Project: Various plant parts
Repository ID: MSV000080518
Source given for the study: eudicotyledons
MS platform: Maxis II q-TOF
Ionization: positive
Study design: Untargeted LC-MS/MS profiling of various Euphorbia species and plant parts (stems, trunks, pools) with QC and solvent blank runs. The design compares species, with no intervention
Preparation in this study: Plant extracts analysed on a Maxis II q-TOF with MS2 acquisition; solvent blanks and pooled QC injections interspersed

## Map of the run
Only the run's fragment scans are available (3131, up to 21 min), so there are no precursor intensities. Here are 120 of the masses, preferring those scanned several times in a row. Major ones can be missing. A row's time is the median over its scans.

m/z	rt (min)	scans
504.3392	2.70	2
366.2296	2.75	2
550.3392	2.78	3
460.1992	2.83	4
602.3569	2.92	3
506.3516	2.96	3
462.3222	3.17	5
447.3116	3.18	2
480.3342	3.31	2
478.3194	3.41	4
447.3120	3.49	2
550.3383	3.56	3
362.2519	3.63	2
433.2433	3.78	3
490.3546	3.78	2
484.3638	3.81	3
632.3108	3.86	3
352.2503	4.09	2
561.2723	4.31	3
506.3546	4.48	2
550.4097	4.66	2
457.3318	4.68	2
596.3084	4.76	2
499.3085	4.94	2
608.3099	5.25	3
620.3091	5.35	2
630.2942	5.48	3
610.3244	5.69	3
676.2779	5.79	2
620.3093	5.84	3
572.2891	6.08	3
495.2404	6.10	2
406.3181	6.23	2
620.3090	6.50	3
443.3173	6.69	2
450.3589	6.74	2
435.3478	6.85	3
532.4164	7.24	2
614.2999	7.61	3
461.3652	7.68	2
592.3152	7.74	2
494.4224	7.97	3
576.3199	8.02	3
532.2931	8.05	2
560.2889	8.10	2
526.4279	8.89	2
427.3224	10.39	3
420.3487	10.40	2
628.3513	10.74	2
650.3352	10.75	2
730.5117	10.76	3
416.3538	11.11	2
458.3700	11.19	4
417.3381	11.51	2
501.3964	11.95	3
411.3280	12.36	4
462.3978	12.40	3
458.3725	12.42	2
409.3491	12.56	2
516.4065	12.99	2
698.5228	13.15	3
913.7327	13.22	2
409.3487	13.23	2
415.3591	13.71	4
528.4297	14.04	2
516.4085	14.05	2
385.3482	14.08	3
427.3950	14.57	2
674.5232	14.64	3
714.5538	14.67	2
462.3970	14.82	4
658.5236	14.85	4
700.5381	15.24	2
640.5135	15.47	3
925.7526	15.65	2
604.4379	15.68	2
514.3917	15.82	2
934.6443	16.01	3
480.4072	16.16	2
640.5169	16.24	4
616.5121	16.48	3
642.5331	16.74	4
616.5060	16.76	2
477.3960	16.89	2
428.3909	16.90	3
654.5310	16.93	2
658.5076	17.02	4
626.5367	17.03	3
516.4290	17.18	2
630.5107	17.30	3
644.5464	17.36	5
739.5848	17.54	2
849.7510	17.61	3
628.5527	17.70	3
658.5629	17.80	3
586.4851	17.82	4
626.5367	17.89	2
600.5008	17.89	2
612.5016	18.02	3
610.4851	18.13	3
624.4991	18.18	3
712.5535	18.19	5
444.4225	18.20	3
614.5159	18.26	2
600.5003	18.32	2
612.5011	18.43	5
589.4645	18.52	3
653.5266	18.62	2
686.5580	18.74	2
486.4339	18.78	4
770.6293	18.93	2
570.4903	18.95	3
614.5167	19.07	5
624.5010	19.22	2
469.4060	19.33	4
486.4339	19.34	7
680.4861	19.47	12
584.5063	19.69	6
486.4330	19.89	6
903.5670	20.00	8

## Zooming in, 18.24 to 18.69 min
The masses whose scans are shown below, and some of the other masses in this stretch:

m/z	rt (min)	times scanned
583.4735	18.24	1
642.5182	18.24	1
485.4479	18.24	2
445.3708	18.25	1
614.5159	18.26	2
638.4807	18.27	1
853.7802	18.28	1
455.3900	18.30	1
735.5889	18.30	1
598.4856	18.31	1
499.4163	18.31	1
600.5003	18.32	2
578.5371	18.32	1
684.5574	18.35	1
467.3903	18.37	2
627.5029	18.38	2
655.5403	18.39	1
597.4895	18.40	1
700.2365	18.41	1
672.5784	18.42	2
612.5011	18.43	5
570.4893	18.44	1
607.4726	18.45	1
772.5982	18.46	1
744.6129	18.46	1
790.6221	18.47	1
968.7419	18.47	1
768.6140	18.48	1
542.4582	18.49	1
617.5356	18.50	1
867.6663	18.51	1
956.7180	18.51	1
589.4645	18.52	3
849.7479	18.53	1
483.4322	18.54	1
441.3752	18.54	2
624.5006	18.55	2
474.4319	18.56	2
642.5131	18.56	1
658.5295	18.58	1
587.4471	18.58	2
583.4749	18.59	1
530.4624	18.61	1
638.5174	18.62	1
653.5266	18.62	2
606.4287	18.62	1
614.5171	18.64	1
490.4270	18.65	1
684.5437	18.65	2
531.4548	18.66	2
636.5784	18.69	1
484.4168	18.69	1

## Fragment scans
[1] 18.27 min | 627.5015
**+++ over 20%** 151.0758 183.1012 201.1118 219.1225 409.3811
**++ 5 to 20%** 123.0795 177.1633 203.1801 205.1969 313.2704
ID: Tentative composition C40H67O5+. A better scan would help confirm this. Confidence 0.78.
Assigned peaks:
409.3811 = C30H49+
219.1225 = C10H19O5+
201.1118 = C10H17O4+
183.1012 = C10H15O3+
177.1633 = C13H21+
151.0758 = C9H11O2+
123.0795 = C8H11O+

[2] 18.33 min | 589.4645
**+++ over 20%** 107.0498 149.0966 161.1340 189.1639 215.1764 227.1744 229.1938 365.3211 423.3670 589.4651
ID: Tentative composition C40H61O3+. A better scan would help confirm this.

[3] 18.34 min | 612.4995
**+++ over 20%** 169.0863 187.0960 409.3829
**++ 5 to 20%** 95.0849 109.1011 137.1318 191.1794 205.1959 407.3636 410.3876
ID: C39H66NO4+; most likely C39H62O4 as [M+NH4]+. No structure assigned. Confidence 0.86.
Assigned peaks:
409.3829 = C30H49+
205.1959 = C15H25+
187.0960 = C9H15O4+
169.0863 = C9H13O3+
137.1318 = C10H17+
109.1011 = C8H13+
95.0849 = C7H11+

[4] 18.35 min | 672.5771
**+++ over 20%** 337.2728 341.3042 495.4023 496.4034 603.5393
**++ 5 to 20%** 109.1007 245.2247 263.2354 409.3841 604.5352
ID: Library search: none. No confident formula. Low-mass fragments fit 109.1007 C8H13+.

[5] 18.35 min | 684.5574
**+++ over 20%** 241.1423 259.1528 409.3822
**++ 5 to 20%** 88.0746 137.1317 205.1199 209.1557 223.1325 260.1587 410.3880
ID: Tentative composition C43H74NO5+. Confidence 0.57.
Assigned peaks:
409.3822 = C30H49+
259.1528 = C13H23O5+
241.1423 = C13H21O4+
223.1325 = C13H19O3+
137.1317 = C10H17+

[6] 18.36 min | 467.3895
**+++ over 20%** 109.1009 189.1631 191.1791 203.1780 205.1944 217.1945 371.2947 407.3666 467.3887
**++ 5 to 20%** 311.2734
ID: Composition C32H51O2+; not identified further. Confidence 1.00. Likely class: Prenol lipids.
Assigned peaks:
467.3887 = C32H51O2+ precursor
407.3666 = C30H47+ loss of C2H4O2
371.2947 = C25H39O2+ loss of C7H12
311.2734 = C23H35+
217.1945 = C16H25+
205.1944 = C15H25+
109.1009 = C8H13+

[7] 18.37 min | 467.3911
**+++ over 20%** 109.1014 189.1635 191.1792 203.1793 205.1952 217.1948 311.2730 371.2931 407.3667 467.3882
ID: Composition C32H51O2+; not identified further. Confidence 1.00. Likely class: Prenol lipids.
Assigned peaks:
467.3882 = C32H51O2+ precursor
407.3667 = C30H47+ loss of C2H4O2
371.2931 = C25H39O2+ loss of C7H12
311.2730 = C23H35+
217.1948 = C16H25+
205.1952 = C15H25+
109.1014 = C8H13+

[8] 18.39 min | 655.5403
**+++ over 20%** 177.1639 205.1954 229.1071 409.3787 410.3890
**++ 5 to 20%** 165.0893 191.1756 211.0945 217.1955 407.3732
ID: Tentative composition C41H71N2O4+. This ion alone may not settle the call. Confidence 0.72.
Assigned peaks:
409.3787 = C25H49N2O2+
217.1955 = C16H25+
205.1954 = C15H25+
177.1639 = C13H21+

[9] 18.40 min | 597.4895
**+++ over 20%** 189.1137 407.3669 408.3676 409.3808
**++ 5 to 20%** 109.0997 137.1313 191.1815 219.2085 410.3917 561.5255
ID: Composition C39H65O4+; not identified further.

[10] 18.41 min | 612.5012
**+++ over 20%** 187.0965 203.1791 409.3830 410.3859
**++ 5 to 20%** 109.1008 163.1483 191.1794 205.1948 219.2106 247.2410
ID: C39H66NO4+; most likely C39H62O4 as [M+NH4]+. No structure assigned. Confidence 0.86.
Assigned peaks:
409.3830 = C30H49+
247.2410 = C18H31+
219.2106 = C16H27+
205.1948 = C15H25+
187.0965 = C9H15O4+
109.1008 = C8H13+

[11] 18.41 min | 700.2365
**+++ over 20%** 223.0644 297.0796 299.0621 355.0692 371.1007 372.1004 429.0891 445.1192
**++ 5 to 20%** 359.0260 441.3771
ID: Reads as siloxane background ion. Confidence 0.95.

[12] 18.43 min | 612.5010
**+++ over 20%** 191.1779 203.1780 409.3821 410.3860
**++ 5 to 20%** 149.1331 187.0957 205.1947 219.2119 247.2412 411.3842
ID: C39H66NO4+; most likely C39H62O4 as [M+NH4]+. No structure assigned. Confidence 0.84.
Assigned peaks:
409.3821 = C30H49+
247.2412 = C18H31+
219.2119 = C16H27+
205.1947 = C15H25+
187.0957 = C9H15O4+

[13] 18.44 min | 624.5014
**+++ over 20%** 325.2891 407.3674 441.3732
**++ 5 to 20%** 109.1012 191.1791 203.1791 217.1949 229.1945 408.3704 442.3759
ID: C40H66NO4+; most likely C40H62O4 as [M+NH4]+. No structure assigned. Confidence 0.85.
Assigned peaks:
441.3732 = C30H49O2+
407.3674 = C30H47+
325.2891 = C24H37+
229.1945 = C17H25+
217.1949 = C16H25+
109.1012 = C8H13+

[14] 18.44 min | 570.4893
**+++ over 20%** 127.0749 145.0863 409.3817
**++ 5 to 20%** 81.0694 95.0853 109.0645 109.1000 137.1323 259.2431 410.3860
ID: Tentative composition C37H64NO3+. Confidence 0.53.
Assigned peaks:
409.3817 = C30H49+
259.2431 = C19H31+
145.0863 = C7H13O3+
137.1323 = C10H17+
127.0749 = C7H11O2+
109.0645 = C7H9O+
95.0853 = C7H11+
81.0694 = C6H9+

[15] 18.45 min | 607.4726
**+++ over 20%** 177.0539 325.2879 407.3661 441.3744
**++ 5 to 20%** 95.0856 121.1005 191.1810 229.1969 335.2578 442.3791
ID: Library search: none. No confident formula. Low-mass fragments fit 95.0856 C7H11+.

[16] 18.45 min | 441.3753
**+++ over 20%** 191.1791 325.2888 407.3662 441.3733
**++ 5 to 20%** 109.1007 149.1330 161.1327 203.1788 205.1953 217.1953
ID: Composition C30H49O2+; not identified further. Confidence 1.00. Likely class: Prenol lipids.
Assigned peaks:
441.3733 = C30H49O2+ precursor
325.2888 = C24H37+
217.1953 = C16H25+
205.1953 = C15H25+
109.1007 = C8H13+

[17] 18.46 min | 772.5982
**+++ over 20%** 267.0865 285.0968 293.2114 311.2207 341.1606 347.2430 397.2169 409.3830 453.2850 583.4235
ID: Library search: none. No confident formula.

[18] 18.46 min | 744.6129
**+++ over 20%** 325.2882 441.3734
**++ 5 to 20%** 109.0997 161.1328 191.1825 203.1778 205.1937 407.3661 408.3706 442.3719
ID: C46H82NO6+; most likely C46H78O6 as [M+NH4]+. No structure assigned. Confidence 0.86.
Assigned peaks:
441.3734 = C30H49O2+
407.3661 = C30H47+
325.2882 = C24H37+

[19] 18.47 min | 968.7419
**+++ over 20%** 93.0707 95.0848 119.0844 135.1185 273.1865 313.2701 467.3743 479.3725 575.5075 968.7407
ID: Tentative composition C55H102NO12+. A better scan would help confirm this. Confidence 0.71.
Assigned peaks:
968.7407 = C55H102NO12+ precursor
479.3725 = C29H51O5+
467.3743 = C28H51O5+
273.1865 = C18H25O2+
95.0848 = C7H11+
93.0707 = C7H9+

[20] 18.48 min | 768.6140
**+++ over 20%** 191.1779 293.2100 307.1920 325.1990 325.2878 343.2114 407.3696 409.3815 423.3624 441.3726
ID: C48H82NO6+; most likely C48H78O6 as [M+NH4]+. No structure assigned. A better scan would help confirm this. Confidence 0.80.
Assigned peaks:
441.3726 = C30H49O2+
423.3624 = C30H47O+
409.3815 = C30H49+
407.3696 = C30H47+
343.2114 = C18H31O6+
325.2878 = C24H37+
325.1990 = C18H29O5+
307.1920 = C18H27O4+
293.2100 = C18H29O3+

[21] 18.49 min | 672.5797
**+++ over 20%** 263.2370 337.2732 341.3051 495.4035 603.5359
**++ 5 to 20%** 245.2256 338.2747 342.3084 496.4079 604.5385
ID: Tentative composition C39H78NO7+.
Assigned peaks:
341.3051 = C21H41O3+
337.2732 = C21H37O3+
263.2370 = C18H31O+
245.2256 = C18H29+

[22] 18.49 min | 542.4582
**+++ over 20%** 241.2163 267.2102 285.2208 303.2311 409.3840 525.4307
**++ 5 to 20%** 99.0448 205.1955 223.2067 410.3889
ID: Tentative composition C35H60NO3+. Confidence 0.81. Likely class: Prenol lipids.
Assigned peaks:
525.4307 = C35H57O3+ loss of NH3
409.3840 = C30H49+
303.2311 = C20H31O2+
285.2208 = C20H29O+
267.2102 = C20H27+
241.2163 = C15H29O2+
223.2067 = C15H27O+
205.1955 = C15H25+
99.0448 = C5H7O2+

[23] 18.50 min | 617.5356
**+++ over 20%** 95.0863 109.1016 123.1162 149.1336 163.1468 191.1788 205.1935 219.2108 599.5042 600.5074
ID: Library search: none. No confident formula. Mass differences fit NH3 to 600.5074. Low-mass fragments fit 109.1016 C8H13+, 95.0863 C7H11+.

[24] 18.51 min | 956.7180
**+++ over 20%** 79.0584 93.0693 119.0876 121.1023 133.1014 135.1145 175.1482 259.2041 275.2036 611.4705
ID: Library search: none. No confident formula. Low-mass fragments fit 93.0693 C7H9+.

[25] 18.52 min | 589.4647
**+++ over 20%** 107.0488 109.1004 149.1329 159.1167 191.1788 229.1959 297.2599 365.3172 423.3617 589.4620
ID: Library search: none. No confident formula. Low-mass fragments fit 159.1167 C12H15+, 109.1004 C8H13+.

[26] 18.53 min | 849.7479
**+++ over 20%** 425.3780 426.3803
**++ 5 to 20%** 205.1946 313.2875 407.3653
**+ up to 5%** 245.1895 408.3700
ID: Composition C60H97O2+; not identified further. Confidence 0.96.
Assigned peaks:
425.3780 = C30H49O+
407.3653 = C30H47+
313.2875 = C23H37+
245.1895 = C17H25O+
205.1946 = C15H25+

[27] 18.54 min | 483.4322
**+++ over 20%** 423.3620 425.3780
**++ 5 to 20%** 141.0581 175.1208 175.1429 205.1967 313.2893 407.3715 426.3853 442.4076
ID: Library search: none. Ranked ion formulas (unconfirmed): C32H55N2O+, score 0.31.

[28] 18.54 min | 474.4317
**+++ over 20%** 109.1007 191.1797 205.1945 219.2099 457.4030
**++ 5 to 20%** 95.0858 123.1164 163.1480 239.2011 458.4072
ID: Composition C31H56NO2+; not identified further. Confidence 0.99.
Assigned peaks:
457.4030 = C31H53O2+ loss of NH3
239.2011 = C15H27O2+
219.2099 = C16H27+
205.1945 = C15H25+
109.1007 = C8H13+
95.0858 = C7H11+

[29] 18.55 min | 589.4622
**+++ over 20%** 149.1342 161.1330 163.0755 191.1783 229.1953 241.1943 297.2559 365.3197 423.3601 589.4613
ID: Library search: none. No confident formula.

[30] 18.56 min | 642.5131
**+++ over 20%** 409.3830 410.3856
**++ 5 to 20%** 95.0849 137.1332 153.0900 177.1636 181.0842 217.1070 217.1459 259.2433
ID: Tentative composition C40H68NO5+. Confidence 0.81. Likely class: Prenol lipids.
Assigned peaks:
409.3830 = C30H49+
259.2433 = C19H31+
217.1459 = C14H19NO+•
217.1070 = C10H17O5+
177.1636 = C13H21+
137.1332 = C10H17+
95.0849 = C7H11+

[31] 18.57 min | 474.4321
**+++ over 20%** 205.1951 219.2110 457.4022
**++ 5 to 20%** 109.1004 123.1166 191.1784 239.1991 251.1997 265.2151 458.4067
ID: Composition C31H56NO2+; not identified further. Confidence 0.99.
Assigned peaks:
457.4022 = C31H53O2+ loss of NH3
265.2151 = C17H29O2+
251.1997 = C16H27O2+
239.1991 = C15H27O2+
219.2110 = C16H27+
205.1951 = C15H25+
109.1004 = C8H13+

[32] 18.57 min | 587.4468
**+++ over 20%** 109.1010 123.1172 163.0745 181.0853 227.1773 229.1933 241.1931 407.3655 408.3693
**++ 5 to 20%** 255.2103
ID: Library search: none. No confident formula. Low-mass fragments fit 109.1010 C8H13+.

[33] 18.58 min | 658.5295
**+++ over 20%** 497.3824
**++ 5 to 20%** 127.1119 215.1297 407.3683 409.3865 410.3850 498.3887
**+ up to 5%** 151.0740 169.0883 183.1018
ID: Tentative composition C37H72NO8+. Confidence 0.57.
Assigned peaks:
497.3824 = C29H53O6+
183.1018 = C10H15O3+
127.1119 = C8H15O+

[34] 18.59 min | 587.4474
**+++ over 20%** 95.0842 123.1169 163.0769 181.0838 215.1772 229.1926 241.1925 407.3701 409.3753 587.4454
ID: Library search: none. No confident formula.

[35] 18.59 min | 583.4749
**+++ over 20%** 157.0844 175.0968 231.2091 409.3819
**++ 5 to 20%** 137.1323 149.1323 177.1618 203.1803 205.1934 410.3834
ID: Composition C38H63O4+; not identified further. Confidence 0.94. Likely class: Prenol lipids.
Assigned peaks:
409.3819 = C30H49+
175.0968 = C8H15O4+
137.1323 = C10H17+

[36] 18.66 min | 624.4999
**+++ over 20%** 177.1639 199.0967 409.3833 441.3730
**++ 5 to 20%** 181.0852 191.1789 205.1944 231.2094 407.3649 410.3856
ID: C40H66NO4+; most likely C40H62O4 as [M+NH4]+. No structure assigned. Confidence 0.99.
Assigned peaks:
441.3730 = C30H49O2+
409.3833 = C30H49+
407.3649 = C30H47+
231.2094 = C17H27+
205.1944 = C15H25+
199.0967 = C10H15O4+
181.0852 = C10H13O3+
177.1639 = C13H21+

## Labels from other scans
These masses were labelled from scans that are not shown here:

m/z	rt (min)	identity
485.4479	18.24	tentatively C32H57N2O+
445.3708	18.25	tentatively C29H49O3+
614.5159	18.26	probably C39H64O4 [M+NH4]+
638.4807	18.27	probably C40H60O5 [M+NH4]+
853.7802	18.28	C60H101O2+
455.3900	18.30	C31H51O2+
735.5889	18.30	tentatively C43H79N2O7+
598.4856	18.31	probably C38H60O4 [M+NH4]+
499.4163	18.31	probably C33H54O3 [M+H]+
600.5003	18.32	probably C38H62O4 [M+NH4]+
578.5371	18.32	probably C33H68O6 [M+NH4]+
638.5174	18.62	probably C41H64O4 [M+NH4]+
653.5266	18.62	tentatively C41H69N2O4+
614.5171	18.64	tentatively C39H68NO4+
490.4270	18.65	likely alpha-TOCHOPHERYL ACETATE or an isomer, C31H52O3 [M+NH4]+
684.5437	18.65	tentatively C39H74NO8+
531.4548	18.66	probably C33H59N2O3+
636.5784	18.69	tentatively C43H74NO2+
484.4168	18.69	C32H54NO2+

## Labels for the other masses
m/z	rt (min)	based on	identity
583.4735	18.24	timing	probably [M+H]+ of the molecule that gives 600.5003 (C38H62O4)
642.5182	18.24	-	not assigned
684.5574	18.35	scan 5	tentatively C43H74NO5+
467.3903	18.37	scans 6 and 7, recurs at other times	C32H51O2+ (perhaps background, or a peak's tail)
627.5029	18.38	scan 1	tentatively C40H67O5+
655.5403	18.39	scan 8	tentatively C41H71N2O4+
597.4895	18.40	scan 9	probably C39H65O4+
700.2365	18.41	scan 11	probably a siloxane background ion
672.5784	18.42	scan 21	tentatively C39H78NO7+
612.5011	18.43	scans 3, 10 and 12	probably C39H62O4 [M+NH4]+
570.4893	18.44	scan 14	tentatively C37H64NO3+
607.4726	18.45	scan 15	not assigned
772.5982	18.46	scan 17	not assigned
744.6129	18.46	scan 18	probably C46H78O6 [M+NH4]+
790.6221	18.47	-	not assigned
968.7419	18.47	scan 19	tentatively C55H102NO12+
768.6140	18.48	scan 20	probably C48H78O6 [M+NH4]+
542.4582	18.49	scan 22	tentatively C35H60NO3+
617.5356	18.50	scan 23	not assigned
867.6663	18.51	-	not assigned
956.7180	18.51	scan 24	not assigned
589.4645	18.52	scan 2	tentatively C40H61O3+
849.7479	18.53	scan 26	C60H97O2+
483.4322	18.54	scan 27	not assigned
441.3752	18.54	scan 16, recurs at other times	C30H49O2+ (perhaps background, or a peak's tail)
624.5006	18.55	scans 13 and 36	probably C40H62O4 [M+NH4]+
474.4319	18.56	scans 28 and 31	C31H56NO2+
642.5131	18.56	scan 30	tentatively C40H68NO5+
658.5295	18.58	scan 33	tentatively C37H72NO8+
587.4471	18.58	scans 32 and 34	not assigned
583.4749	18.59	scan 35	C38H63O4+
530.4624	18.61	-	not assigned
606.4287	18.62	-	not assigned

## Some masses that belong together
- At 18.32 min, 2 masses probably come from one molecule, C38H62O4: 600.5003 [M+NH4]+ and 583.4735 [M+H]+.